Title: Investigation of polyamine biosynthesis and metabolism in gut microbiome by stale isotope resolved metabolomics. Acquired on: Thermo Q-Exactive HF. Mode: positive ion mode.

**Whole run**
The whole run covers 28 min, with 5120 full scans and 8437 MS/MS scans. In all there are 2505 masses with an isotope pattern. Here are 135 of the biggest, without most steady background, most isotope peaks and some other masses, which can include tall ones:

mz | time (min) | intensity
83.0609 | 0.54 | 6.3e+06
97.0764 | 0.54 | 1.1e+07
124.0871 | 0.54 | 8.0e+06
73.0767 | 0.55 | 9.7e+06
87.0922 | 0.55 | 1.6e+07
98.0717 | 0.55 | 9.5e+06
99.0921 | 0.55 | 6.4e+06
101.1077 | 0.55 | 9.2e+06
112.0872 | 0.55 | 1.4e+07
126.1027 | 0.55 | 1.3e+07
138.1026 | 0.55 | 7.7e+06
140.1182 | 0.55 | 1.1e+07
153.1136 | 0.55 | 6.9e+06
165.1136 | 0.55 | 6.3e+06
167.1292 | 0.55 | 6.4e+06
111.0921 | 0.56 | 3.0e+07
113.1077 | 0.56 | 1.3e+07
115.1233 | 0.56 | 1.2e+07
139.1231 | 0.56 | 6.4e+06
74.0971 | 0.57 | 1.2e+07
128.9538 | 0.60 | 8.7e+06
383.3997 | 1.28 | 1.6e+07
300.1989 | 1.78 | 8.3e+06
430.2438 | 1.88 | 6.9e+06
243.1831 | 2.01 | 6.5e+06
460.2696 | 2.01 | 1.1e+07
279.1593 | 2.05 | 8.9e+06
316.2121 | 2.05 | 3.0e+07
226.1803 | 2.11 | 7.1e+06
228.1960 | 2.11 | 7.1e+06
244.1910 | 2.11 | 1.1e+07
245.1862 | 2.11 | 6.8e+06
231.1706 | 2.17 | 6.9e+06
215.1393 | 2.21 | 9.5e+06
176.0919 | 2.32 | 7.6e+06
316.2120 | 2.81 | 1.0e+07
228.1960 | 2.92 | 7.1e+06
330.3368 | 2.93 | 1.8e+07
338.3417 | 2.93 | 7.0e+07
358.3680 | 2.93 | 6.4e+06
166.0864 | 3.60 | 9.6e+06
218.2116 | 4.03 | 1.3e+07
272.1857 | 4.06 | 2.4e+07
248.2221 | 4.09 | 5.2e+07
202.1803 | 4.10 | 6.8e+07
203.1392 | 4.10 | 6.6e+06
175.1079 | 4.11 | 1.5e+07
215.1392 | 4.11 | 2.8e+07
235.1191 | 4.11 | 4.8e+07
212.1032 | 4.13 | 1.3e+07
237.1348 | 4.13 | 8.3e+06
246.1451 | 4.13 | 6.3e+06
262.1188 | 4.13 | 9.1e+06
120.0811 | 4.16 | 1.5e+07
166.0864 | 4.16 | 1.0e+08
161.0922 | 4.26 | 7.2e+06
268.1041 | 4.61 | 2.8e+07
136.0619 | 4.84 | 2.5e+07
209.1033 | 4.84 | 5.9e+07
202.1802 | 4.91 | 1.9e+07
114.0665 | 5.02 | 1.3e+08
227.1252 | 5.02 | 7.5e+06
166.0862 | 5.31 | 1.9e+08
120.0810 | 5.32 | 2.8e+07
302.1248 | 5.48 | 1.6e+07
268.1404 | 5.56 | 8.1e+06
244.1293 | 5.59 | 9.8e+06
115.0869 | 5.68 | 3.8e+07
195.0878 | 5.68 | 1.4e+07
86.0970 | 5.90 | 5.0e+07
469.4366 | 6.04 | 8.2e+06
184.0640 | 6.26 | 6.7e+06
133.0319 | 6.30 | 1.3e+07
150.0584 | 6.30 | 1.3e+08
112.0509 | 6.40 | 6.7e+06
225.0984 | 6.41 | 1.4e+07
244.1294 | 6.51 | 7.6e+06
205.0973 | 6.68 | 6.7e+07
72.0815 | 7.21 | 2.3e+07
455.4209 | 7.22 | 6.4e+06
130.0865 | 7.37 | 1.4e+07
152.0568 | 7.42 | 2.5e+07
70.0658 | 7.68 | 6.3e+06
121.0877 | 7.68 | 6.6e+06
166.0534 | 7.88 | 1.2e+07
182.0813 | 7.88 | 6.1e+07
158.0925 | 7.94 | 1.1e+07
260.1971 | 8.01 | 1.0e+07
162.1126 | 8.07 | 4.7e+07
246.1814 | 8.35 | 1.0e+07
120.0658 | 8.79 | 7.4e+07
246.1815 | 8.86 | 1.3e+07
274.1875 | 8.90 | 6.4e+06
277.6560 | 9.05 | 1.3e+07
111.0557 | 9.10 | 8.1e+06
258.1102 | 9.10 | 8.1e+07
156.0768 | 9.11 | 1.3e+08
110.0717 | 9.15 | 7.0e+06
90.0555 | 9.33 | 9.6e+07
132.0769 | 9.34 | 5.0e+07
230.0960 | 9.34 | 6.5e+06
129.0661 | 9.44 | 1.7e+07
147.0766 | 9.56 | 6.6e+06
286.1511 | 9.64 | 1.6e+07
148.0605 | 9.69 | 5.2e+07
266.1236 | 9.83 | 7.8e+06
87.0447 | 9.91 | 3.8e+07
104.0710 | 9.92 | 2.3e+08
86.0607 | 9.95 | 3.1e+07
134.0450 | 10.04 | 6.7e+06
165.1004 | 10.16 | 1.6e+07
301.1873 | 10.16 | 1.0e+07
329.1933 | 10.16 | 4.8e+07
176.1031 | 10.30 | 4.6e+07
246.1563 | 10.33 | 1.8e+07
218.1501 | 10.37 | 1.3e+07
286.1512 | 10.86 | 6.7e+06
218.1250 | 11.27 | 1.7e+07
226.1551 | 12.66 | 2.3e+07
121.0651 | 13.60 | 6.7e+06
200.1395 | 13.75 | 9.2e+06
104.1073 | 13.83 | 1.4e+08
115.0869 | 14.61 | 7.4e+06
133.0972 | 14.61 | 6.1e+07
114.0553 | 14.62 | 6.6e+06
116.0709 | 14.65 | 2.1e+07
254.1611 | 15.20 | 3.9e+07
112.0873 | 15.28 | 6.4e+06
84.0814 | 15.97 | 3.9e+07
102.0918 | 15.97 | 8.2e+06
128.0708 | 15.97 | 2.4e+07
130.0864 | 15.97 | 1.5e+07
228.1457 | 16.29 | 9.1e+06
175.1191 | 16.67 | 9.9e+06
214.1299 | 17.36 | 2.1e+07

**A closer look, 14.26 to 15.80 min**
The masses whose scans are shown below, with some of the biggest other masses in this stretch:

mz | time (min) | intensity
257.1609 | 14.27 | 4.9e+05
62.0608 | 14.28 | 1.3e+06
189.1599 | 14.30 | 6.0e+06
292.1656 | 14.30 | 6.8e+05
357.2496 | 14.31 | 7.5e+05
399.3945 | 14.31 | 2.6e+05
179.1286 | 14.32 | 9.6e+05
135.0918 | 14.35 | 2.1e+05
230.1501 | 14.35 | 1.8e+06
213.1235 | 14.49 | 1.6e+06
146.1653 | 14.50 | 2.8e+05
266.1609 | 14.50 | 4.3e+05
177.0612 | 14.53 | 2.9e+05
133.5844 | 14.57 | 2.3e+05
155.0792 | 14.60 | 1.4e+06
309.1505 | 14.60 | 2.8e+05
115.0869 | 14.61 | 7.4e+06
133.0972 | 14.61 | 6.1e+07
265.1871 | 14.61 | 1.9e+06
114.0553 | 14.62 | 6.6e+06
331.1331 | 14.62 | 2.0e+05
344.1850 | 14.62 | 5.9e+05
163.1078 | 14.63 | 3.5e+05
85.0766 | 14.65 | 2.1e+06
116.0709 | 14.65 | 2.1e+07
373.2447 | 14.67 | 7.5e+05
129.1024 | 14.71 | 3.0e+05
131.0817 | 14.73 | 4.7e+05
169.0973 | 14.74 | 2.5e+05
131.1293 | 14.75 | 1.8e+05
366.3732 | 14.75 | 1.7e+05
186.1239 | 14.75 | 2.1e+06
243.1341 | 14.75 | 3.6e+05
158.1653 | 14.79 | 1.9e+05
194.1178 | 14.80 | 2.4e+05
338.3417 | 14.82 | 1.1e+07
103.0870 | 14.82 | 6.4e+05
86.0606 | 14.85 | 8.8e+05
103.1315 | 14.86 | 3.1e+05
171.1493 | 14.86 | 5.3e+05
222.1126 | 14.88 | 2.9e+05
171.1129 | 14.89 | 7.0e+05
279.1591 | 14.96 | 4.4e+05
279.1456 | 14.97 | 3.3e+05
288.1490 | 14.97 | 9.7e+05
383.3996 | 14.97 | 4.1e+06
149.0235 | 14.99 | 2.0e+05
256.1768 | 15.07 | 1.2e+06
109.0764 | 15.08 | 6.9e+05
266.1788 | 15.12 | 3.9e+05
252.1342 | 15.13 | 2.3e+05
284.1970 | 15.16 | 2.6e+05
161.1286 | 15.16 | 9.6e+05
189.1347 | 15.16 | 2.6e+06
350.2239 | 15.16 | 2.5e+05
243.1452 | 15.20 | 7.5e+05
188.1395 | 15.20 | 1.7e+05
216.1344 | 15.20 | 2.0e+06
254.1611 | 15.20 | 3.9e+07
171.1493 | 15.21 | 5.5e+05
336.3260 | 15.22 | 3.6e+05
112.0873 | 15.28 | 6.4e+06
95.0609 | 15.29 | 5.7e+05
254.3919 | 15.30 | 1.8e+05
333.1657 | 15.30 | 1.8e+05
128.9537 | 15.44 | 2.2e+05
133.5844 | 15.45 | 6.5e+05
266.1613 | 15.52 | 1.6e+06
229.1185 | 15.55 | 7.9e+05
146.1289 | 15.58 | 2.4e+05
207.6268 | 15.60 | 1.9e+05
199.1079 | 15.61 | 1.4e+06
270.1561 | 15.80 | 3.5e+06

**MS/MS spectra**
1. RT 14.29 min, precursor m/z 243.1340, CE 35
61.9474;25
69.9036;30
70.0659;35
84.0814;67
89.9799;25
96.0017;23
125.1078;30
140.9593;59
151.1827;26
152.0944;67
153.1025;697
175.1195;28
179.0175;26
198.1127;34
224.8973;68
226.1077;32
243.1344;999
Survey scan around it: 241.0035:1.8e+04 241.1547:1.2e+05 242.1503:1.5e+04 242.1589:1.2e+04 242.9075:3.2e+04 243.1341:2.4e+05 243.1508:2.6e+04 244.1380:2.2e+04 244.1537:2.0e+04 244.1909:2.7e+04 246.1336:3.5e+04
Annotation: The ion is C11H19N2O4+. (p = 0.97).
Peaks:
- 243.1344 C11H19N2O4+ (precursor)
- 226.1077 C11H16NO4+ loss of NH3
- 198.1127 C10H16NO3+ loss of CH3NO
- 153.1025 C8H13N2O+ loss of C3H6O3
- 125.1078 C7H13N2+ loss of C4H6O4
- 84.0814 C5H10N+ loss of C6H9NO4
- 70.0659 C4H8N+ loss of C7H11NO4

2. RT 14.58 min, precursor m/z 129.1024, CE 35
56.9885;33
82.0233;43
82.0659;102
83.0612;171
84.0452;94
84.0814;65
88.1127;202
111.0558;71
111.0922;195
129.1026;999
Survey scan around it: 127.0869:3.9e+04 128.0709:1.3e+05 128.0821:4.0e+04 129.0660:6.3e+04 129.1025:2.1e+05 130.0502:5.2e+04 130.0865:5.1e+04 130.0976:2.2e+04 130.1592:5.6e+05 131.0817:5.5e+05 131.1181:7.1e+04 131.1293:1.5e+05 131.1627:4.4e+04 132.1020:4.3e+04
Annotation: The ion is C6H13N2O+. (p = 1.00).
Peaks:
- 129.1026 C6H13N2O+ (precursor)
- 111.0922 C6H11N2+ loss of H2O
- 84.0814 C5H10N+ loss of CH3NO
- 84.0452 C4H6NO+ loss of C2H7N
- 83.0612 C4H7N2+ loss of C2H6O
- 82.0659 C5H8N+ loss of CH5NO

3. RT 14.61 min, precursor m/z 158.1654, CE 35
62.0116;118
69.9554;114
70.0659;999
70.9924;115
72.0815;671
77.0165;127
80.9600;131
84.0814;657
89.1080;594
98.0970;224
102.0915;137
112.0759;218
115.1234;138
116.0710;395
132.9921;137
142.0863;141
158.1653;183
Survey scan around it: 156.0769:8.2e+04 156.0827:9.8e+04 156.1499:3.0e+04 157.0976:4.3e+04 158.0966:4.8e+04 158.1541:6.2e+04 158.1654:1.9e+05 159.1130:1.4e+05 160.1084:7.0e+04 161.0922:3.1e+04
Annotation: C8H20N3+; most likely C8H19N3 as [M+H]+. No structure assigned. (p = 0.91). Class: Organonitrogen compounds.
Structure candidates for C8H19N3 [M+H]+, most likely first:
- NCC=CCNCCCCN (in silico): 0.15
- CNCCCNCC=CCN (in silico): 0.03
- other: 0.82
Peaks:
- 158.1653 C8H20N3+ (precursor)
- 115.1234 C6H15N2+ loss of C2H5N
- 98.0970 C6H12N+ loss of C2H8N2
- 89.1080 C4H13N2+ loss of C4H7N
- 84.0814 C5H10N+ loss of C3H10N2
- 72.0815 C4H10N+ loss of C4H10N2
- 70.0659 C4H8N+ loss of C4H12N2

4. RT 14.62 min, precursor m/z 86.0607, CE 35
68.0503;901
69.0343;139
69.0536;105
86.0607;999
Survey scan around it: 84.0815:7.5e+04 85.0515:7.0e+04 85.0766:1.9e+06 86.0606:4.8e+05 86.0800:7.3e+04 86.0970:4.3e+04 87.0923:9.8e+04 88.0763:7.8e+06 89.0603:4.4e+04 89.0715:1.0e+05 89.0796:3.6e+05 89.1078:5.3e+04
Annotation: The ion is C4H8NO+. (p = 0.91).
Structure candidates, most likely first:
- gamma-Aminobutyric acid, NCCCC(=O)O as [M+H-H2O]+: 0.14
- 2-Pyrrolidinone, OC1=NCCC1 as [M+H]+: 0.04
- other: 0.82
Peaks:
- 86.0607 C4H8NO+ (precursor)
- 69.0343 C4H5O+ loss of NH3
- 68.0503 C4H6N+ loss of H2O

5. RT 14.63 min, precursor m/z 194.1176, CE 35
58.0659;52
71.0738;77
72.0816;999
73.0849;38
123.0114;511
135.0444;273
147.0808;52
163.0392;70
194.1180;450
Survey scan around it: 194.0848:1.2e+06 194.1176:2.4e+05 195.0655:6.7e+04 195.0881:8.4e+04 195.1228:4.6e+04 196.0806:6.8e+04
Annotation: The ion is C11H16NO2+. (p = 1.00).
Peaks:
- 194.1180 C11H16NO2+ (precursor)
- 147.0808 C10H11O+ loss of CH5NO
- 135.0444 C8H7O2+ loss of C3H9N
- 72.0816 C4H10N+ loss of C7H6O2
- 58.0659 C3H8N+ loss of C8H8O2

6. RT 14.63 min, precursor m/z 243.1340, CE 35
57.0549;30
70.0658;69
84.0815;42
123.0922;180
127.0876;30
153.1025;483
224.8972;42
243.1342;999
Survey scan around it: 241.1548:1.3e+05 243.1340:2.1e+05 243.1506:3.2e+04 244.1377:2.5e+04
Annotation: The ion is C11H19N2O4+. (p = 0.97).
Peaks:
- 243.1342 C11H19N2O4+ (precursor)
- 153.1025 C8H13N2O+ loss of C3H6O3
- 127.0876 C6H11N2O+ loss of C5H8O3
- 123.0922 C7H11N2+ loss of C4H8O4
- 84.0815 C5H10N+ loss of C6H9NO4
- 70.0658 C4H8N+ loss of C7H11NO4

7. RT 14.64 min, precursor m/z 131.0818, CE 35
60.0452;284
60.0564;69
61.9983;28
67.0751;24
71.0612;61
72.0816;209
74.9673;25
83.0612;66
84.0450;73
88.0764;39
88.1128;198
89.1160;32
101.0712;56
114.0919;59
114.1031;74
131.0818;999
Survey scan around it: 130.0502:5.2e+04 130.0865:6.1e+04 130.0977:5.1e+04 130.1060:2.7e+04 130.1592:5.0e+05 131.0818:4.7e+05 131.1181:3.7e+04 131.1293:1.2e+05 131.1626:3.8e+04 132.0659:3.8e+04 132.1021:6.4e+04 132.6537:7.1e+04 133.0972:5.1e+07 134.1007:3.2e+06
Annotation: The ion is C5H11N2O2+. (p = 0.95).
Peaks:
- 131.0818 C5H11N2O2+ (precursor)
- 101.0712 C4H9N2O+ loss of CH2O
- 88.0764 C4H10NO+ loss of HNCO
- 84.0450 C4H6NO+ loss of CH5NO
- 83.0612 C4H7N2+ loss of CH4O2
- 72.0816 C4H10N+ loss of CHNO2
- 71.0612 C3H7N2+ loss of C2H4O2
- 60.0452 C2H6NO+ loss of C3H5NO

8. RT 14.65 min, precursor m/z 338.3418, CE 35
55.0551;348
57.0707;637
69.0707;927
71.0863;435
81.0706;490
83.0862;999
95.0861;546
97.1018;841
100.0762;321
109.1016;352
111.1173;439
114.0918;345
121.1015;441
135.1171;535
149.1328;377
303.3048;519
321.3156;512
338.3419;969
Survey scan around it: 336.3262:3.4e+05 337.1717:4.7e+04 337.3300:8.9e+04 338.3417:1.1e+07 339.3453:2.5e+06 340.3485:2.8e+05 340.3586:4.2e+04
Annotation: The ion is C22H44NO+. (p = 1.00). Class: Fatty Acyls.
Peaks:
- 338.3419 C22H44NO+ (precursor)
- 321.3156 C22H41O+ loss of NH3
- 303.3048 C22H39+ loss of H2O + NH3
- 149.1328 C11H17+
- 135.1171 C10H15+
- 121.1015 C9H13+
- 114.0918 C6H12NO+
- 111.1173 C8H15+
- 109.1016 C8H13+
- 100.0762 C5H10NO+
- 97.1018 C7H13+
- 95.0861 C7H11+
- 83.0862 C6H11+
- 81.0706 C6H9+
- 71.0863 C5H11+
- 69.0707 C5H9+
- 57.0707 C4H9+
- 55.0551 C4H7+

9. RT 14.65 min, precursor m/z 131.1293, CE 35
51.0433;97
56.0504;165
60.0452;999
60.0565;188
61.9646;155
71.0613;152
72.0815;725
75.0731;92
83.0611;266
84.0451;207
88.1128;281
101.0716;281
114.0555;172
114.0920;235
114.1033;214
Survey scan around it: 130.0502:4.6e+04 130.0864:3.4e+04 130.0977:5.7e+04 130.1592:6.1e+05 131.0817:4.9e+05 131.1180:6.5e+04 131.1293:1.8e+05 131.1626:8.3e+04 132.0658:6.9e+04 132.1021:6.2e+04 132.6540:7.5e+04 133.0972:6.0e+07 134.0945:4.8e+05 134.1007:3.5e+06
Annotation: C5H15N4+; most likely C5H14N4 as [M+H]+. No structure assigned. The spectrum may be mixed.

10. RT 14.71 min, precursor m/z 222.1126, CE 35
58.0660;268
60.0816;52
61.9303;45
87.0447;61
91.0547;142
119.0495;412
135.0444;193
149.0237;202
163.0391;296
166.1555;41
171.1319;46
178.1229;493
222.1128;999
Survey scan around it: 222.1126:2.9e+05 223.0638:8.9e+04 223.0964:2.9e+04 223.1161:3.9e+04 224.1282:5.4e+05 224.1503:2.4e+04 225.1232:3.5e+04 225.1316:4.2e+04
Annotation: The ion is C12H16NO3+. (p = 1.00).
Structure candidates for C12H16NO3 [M]+, most likely first:
- C[N+](C)(C)CC(=O)c1ccc(C(=O)O)cc1 (in silico): 0.09
- C[N+](C)(C)C(C(=O)O)C(=O)c1ccccc1 (in silico): 0.07
- other: 0.84
Peaks:
- 222.1128 C12H16NO3+ (precursor)
- 178.1229 C11H16NO+ loss of CO2
- 163.0391 C9H7O3+ loss of C3H9N
- 149.0237 C8H5O3+ loss of C4H11N
- 135.0444 C8H7O2+ loss of C4H9NO
- 119.0495 C8H7O+ loss of C4H9NO2
- 91.0547 C7H7+ loss of C5H9NO3
- 87.0447 C4H7O2+ loss of C8H9NO
- 60.0816 C3H10N+ loss of C9H6O3
- 58.0660 C3H8N+ loss of C9H8O3

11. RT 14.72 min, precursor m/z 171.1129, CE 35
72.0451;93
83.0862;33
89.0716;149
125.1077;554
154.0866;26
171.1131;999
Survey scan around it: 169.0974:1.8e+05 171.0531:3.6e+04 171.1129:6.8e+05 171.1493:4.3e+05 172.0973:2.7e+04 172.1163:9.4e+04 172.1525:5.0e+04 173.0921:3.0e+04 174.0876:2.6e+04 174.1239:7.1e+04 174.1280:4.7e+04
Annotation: C8H15N2O2+; most likely C8H14N2O2 as [M+H]+. No structure assigned. (p = 0.85). Class: Carboxylic acids and derivatives.
Peaks:
- 171.1131 C8H15N2O2+ (precursor)
- 154.0866 C8H12NO2+ loss of NH3
- 125.1077 C7H13N2+ loss of CH2O2
- 89.0716 C3H9N2O+ loss of C5H6O
- 83.0862 C6H11+ loss of C2H4N2O2
- 72.0451 C3H6NO+ loss of C5H9NO

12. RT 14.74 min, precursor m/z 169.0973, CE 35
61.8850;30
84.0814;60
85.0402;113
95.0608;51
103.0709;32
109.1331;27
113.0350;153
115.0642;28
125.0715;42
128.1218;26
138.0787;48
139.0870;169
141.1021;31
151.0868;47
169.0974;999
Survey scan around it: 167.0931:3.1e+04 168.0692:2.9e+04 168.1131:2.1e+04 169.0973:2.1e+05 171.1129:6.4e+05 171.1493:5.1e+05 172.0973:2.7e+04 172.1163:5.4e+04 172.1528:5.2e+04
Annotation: The ion is C8H13N2O2+. (p = 1.00).
Peaks:
- 169.0974 C8H13N2O2+ (precursor)
- 151.0868 C8H11N2O+ loss of H2O
- 141.1021 C7H13N2O+ loss of CO
- 139.0870 C7H11N2O+ loss of CH2O
- 138.0787 C7H10N2O+•
- 125.0715 C6H9N2O+ loss of C2H4O
- 113.0350 C4H5N2O2+ loss of C4H8
- 95.0608 C5H7N2+ loss of C3H6O2
- 85.0402 C3H5N2O+ loss of C5H8O
- 84.0814 C5H10N+ loss of C3H3NO2

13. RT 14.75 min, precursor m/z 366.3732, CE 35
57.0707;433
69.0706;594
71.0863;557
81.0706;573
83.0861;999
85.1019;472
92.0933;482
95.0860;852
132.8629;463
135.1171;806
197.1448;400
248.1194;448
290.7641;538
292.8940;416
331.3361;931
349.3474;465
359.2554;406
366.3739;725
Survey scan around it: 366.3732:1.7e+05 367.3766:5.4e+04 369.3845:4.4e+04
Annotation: The ion is C24H48NO+. (p = 0.93).
Peaks:
- 366.3739 C24H48NO+ (precursor)
- 349.3474 C24H45O+ loss of NH3
- 331.3361 C24H43+ loss of H2O + NH3
- 135.1171 C10H15+
- 95.0860 C7H11+
- 85.1019 C6H13+
- 83.0861 C6H11+
- 81.0706 C6H9+
- 71.0863 C5H11+
- 69.0706 C5H9+
- 57.0707 C4H9+

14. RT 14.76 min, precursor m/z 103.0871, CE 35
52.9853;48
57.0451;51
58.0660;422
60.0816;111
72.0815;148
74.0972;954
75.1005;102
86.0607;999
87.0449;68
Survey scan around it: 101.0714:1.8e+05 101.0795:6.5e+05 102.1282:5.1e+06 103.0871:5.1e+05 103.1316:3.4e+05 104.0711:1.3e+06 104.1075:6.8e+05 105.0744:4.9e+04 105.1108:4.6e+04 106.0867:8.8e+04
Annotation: Tentatively Gabamide, NCCCC(N)=O (C4H10N2O, [M+H]+). (p = 0.65).
Structure candidates for C4H10N2O [M+H]+, most likely first:
- Gabamide, NCCCC(N)=O: 0.65
- other: 0.35
Peaks:
- 86.0607 C4H8NO+ loss of NH3
- 60.0816 C3H10N+ loss of HNCO
- 58.0660 C3H8N+ loss of CH3NO
- 57.0451 C2H5N2+ loss of C2H6O

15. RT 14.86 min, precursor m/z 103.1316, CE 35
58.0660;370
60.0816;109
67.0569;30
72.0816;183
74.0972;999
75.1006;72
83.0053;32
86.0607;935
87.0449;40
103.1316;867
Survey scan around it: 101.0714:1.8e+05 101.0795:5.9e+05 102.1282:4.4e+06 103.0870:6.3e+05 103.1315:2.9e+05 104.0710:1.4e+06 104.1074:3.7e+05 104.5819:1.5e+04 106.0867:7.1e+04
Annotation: The ion is C6H16N+. What was isolated is the M+1 isotope of that ion. (p = 0.90) The spectrum may be mixed.

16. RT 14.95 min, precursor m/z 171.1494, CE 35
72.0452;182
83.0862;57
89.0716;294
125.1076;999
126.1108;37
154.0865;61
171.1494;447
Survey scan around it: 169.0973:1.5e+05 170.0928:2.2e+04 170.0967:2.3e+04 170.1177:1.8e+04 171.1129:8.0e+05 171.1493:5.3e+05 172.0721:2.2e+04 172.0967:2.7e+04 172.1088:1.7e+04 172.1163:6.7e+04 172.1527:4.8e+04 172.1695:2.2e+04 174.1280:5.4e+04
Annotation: C9H19N2O+; most likely C9H18N2O as [M+H]+. No structure assigned. (p = 0.81) The spectrum may be mixed.
Peaks:
- 171.1494 C9H19N2O+ (precursor)
- 125.1076 C7H13N2+ loss of C2H6O
- 89.0716 C3H9N2O+ loss of C6H10
- 83.0862 C6H11+ loss of C3H8N2O
- 72.0452 C3H6NO+ loss of C6H13N

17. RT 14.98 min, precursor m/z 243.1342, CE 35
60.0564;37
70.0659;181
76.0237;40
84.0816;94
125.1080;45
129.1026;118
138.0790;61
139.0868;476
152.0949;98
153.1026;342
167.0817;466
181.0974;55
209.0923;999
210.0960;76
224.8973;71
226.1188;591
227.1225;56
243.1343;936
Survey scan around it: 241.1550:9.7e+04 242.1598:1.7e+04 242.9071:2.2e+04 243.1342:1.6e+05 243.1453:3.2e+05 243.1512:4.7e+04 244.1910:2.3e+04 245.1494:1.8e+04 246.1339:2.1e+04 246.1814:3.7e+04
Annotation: Ion formula probably C11H19N2O4+. (p = 0.71) The spectrum may be mixed.
Peaks:
- 243.1343 C11H19N2O4+ (precursor)
- 209.0923 C10H13N2O3+
- 181.0974 C9H13N2O2+ loss of C2H6O2
- 167.0817 C8H11N2O2+ loss of C3H8O2
- 153.1026 C8H13N2O+ loss of C3H6O3
- 139.0868 C7H11N2O+ loss of C4H8O3
- 129.1026 C6H13N2O+ loss of C5H6O3
- 125.1080 C7H13N2+ loss of C4H6O4
- 84.0816 C5H10N+ loss of C6H9NO4
- 70.0659 C4H8N+ loss of C7H11NO4

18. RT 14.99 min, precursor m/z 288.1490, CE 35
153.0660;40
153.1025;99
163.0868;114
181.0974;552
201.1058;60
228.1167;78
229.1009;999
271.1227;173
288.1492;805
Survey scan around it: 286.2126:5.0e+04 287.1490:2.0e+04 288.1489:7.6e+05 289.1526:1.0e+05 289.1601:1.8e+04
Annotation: C11H22N5O2S+; most likely C11H21N5O2S as [M+H]+. No structure assigned. (p = 0.90).
Structure candidates for C11H21N5O2S [M+H]+, most likely first:
- CSCCC1NC(=O)C(CCCNC(=N)N)NC1=O (in silico): 0.20
- other: 0.80
Peaks:
- 288.1492 C11H22N5O2S+ (precursor)
- 271.1227 C11H19N4O2S+ loss of NH3
- 229.1009 C10H17N2O2S+ loss of CH5N3
- 228.1167 C10H18N3OS+ loss of CH4N2O
- 201.1058 C9H17N2OS+ loss of C2H5N3O
- 181.0974 C9H13N2O2+ loss of C2H9N3S
- 163.0868 C9H11N2O+
- 153.1025 C8H13N2O+ loss of C3H9N3OS

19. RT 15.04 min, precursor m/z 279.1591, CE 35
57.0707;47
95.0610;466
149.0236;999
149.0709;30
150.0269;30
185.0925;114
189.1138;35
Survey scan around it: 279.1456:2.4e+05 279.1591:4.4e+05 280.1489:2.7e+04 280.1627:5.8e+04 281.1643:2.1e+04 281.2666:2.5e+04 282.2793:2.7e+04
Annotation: Tentatively Dibutyl phthalate, CCCCOC(=O)c1ccccc1C(=O)OCCCC or a related isomer (C16H22O4, [M+H]+). (p = 0.63). Class: Benzene and substituted derivatives.
Structure candidates for C16H22O4 [M+H]+, most likely first:
- Dibutyl phthalate, CCCCOC(=O)c1ccccc1C(=O)OCCCC: 0.43
- Diisobutyl phthalate, CC(C)COC(=O)c1ccccc1C(=O)OCC(C)C: 0.07
- MEHP, CCCCC(CC)COC(=O)c1ccccc1C(=O)O: 0.03
- Octyl hydrogen phthalate, CCCCCCCCOC(=O)c1ccccc1C(=O)O: 0.03
- other: 0.44
Peaks:
- 149.0236 C8H5O3+ loss of C8H18O
- 57.0707 C4H9+

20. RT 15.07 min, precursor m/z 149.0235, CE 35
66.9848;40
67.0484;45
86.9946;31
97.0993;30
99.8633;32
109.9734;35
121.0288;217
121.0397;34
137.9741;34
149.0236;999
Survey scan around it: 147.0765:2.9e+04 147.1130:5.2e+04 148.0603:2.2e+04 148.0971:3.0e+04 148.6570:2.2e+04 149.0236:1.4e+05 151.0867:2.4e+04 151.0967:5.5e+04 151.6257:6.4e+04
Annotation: Ion formula probably C8H5O3+.

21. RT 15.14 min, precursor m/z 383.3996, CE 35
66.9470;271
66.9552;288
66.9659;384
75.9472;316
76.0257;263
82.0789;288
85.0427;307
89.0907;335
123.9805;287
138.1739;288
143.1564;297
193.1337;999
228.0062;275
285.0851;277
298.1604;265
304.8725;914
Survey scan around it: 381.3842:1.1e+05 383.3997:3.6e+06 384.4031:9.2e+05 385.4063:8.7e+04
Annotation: Ion formula probably C24H51N2O+. This ion alone may not settle the call. Much of the strong signal is not assigned to this ion.

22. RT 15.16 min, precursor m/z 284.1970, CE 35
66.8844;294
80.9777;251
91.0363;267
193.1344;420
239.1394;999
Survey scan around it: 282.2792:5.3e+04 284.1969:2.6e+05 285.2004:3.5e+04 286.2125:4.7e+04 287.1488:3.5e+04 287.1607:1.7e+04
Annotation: Ion formula probably C14H26N3O3+. (p = 0.70).
Peaks:
- 239.1394 C12H19N2O3+ loss of C2H7N
- 193.1344 C11H17N2O+ loss of C3H9NO2

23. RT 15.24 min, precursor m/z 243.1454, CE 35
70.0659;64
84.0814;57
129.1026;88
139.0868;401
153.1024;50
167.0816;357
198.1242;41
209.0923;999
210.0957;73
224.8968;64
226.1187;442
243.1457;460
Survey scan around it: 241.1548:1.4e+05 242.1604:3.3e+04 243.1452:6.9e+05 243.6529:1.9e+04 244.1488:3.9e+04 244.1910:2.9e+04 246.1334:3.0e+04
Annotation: The ion is C10H19N4O3+. (p = 0.99). Class: Carboxylic acids and derivatives.
Structure candidates for C10H18N4O3 [M+H]+, most likely first:
- 2-amino-N-(2-oxoazepan-3-yl)butanediamide, NC(=O)CC(N)C(=O)NC1CCCCNC1=O: 0.29
- 2-[5-(4-aminobutyl)-3,6-dioxopiperazin-2-yl]acetamide, NCCCCC1NC(=O)C(CC(N)=O)NC1=O (in silico): 0.03
- other: 0.68
Peaks:
- 243.1457 C10H19N4O3+ (precursor)
- 226.1187 C10H16N3O3+ loss of NH3
- 198.1242 C9H16N3O2+ loss of CH3NO
- 167.0816 C8H11N2O2+ loss of C2H8N2O
- 153.1024 C8H13N2O+ loss of C2H6N2O2
- 139.0868 C7H11N2O+ loss of C3H8N2O2
- 129.1026 C6H13N2O+ loss of C4H6N2O2
- 84.0814 C5H10N+ loss of C5H9N3O3
- 70.0659 C4H8N+ loss of C6H11N3O3

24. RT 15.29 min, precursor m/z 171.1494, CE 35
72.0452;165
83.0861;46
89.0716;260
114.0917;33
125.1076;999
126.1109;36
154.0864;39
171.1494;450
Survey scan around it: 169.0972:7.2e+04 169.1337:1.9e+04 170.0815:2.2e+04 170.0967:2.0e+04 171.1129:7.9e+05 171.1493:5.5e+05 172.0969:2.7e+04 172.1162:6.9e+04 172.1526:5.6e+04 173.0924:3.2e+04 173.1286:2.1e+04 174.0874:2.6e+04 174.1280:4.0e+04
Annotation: C9H19N2O+; most likely C9H18N2O as [M+H]+. No structure assigned. (p = 0.81) The spectrum may be mixed.
Peaks:
- 171.1494 C9H19N2O+ (precursor)
- 125.1076 C7H13N2+ loss of C2H6O
- 89.0716 C3H9N2O+ loss of C6H10
- 83.0861 C6H11+ loss of C3H8N2O
- 72.0452 C3H6NO+ loss of C6H13N

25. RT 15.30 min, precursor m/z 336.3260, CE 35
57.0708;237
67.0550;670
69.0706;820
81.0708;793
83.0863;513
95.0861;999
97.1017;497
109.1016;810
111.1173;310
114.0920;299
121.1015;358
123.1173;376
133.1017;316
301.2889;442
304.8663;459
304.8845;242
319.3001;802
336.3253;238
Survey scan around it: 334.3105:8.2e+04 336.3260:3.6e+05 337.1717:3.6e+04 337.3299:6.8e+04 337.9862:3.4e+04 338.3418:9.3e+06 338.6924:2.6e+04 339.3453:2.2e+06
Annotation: Tentatively the lipid FA 22:2 amide (C22H41NO, [M+H]+). (p = 0.87).
Peaks:
- 336.3253 C22H42NO+ (precursor)
- 319.3001 C22H39O+ loss of NH3
- 133.1017 C10H13+
- 123.1173 C9H15+
- 121.1015 C9H13+
- 114.0920 C6H12NO+
- 111.1173 C8H15+
- 109.1016 C8H13+
- 97.1017 C7H13+
- 95.0861 C7H11+
- 83.0863 C6H11+
- 81.0708 C6H9+
- 69.0706 C5H9+
- 67.0550 C5H7+
- 57.0708 C4H9+

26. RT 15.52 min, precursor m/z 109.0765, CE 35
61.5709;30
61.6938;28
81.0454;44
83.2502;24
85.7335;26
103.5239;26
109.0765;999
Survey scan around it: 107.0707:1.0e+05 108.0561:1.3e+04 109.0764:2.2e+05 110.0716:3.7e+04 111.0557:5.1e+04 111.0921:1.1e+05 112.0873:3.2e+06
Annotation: Ion formula probably C6H9N2+. A better scan would help confirm this.

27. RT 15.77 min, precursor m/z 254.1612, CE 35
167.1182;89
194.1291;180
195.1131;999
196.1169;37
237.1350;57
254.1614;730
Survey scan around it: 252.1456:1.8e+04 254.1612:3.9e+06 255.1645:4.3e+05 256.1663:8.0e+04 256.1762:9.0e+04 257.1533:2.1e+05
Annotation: Tentatively Verpacamide A, NC(N)=NCCCC1NC(=O)C2CCCN2C1=O or a related isomer (C11H19N5O2, [M+H]+). (p = 0.60). Class: Carboxylic acids and derivatives.
Peaks:
- 254.1614 C11H20N5O2+ (precursor)
- 237.1350 C11H17N4O2+ loss of NH3
- 195.1131 C10H15N2O2+ loss of CH5N3
- 194.1291 C10H16N3O+ loss of CH4N2O
- 167.1182 C9H15N2O+ loss of C2H5N3O

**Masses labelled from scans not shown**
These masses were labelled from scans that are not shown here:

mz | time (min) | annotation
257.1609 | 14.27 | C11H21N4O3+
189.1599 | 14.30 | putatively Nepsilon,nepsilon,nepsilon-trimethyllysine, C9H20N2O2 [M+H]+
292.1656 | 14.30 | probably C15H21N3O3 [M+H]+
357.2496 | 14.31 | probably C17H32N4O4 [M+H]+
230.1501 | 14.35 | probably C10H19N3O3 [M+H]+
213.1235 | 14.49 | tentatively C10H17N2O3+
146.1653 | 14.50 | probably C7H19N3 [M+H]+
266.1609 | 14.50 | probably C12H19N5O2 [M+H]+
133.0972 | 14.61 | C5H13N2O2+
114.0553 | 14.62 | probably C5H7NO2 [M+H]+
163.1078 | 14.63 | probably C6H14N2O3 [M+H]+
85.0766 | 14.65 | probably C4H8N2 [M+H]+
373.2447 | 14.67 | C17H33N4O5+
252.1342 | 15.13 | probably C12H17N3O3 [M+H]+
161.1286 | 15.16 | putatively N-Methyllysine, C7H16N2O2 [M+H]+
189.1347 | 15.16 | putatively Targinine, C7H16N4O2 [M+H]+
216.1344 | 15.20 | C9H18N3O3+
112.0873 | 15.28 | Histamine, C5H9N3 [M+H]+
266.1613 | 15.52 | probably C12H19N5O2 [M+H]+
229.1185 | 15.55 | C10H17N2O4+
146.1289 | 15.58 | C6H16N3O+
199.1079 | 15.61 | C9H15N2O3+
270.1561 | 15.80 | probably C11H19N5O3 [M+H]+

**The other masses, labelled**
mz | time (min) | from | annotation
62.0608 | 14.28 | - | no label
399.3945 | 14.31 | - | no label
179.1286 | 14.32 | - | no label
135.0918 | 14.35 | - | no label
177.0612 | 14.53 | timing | probably [M+2Na-H]+ of the molecule that gives 133.0972 (C5H12N2O2)
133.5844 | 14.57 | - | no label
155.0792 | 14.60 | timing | probably [M+Na]+ of the molecule that gives 133.0972 (C5H12N2O2)
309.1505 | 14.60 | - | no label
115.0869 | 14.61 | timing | probably [M+H-H2O]+ of the molecule that gives 133.0972 (C5H12N2O2)
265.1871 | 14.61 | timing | probably [2M+H]+ of the molecule that gives 133.0972 (C5H12N2O2)
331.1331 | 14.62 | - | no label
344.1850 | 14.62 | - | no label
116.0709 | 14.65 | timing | probably [M+H-NH3]+ of the molecule that gives 133.0972 (C5H12N2O2)
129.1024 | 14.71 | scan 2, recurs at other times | C6H13N2O+ (perhaps background, or a peak's tail)
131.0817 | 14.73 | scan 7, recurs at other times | C5H11N2O2+ (perhaps background, or a peak's tail)
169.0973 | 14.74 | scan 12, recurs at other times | C8H13N2O2+ (perhaps background, or a peak's tail)
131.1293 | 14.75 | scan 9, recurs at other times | probably C5H14N4 [M+H]+ (the spectrum may be mixed) (perhaps background, or a peak's tail)
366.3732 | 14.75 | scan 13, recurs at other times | C24H48NO+ (perhaps background, or a peak's tail)
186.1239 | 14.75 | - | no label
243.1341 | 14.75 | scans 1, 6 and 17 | C11H19N2O4+
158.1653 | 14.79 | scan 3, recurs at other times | probably C8H19N3 [M+H]+ (perhaps background, or a peak's tail)
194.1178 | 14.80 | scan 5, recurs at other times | C11H16NO2+ (perhaps background, or a peak's tail)
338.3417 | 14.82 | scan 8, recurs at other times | C22H44NO+ (perhaps background, or a peak's tail)
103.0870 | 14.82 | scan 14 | tentatively Gabamide, C4H10N2O [M+H]+
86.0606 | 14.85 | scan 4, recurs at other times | C4H8NO+ (perhaps background, or a peak's tail)
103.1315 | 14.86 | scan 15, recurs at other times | perhaps an isotope peak of C6H16N+ (perhaps background, or a peak's tail)
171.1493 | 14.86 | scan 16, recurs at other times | probably C9H18N2O [M+H]+ (the spectrum may be mixed) (perhaps background, or a peak's tail)
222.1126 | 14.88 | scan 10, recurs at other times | C12H16NO3+ (perhaps background, or a peak's tail)
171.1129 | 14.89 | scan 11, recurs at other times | probably C8H14N2O2 [M+H]+ (perhaps background, or a peak's tail)
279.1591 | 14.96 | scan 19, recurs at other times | tentatively Dibutyl phthalate or an isomer, C16H22O4 [M+H]+, usually a lab contaminant (perhaps background, or a peak's tail)
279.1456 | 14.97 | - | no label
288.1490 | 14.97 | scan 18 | probably C11H21N5O2S [M+H]+
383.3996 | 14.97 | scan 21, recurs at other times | tentatively C24H51N2O+ (the spectrum may be mixed) (perhaps background, or a peak's tail)
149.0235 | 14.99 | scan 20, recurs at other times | tentatively C8H5O3+ (perhaps background, or a peak's tail)
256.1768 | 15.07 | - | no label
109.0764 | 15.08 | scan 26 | tentatively C6H9N2+
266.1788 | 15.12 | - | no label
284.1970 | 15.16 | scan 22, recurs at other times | tentatively C14H26N3O3+ (perhaps background, or a peak's tail)
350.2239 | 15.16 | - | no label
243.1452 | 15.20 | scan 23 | C10H19N4O3+
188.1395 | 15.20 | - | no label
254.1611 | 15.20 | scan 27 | tentatively Verpacamide A or an isomer, C11H19N5O2 [M+H]+
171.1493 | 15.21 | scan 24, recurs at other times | probably C9H18N2O [M+H]+ (the spectrum may be mixed) (perhaps background, or a peak's tail)
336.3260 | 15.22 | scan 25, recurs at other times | tentatively FA 22:2 amide, C22H41NO [M+H]+, usually a lab contaminant (perhaps background, or a peak's tail)
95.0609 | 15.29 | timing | probably [M+H-NH3]+ of the molecule that gives 112.0873 (Histamine)
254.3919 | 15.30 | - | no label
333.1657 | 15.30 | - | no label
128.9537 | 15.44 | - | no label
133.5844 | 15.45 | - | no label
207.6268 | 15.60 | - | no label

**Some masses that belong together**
- At 14.61 min, 6 masses probably come from one molecule, C5H12N2O2: 133.0972 [M+H]+, 155.0792 [M+Na]+, 115.0869 [M+H-H2O]+, 177.0612 [M+2Na-H]+, 265.1871 [2M+H]+ and 116.0709 [M+H-NH3]+.
- At 15.28 min, 2 masses probably come from one molecule, Histamine (C5H9N3): 112.0873 [M+H]+ and 95.0609 [M+H-NH3]+.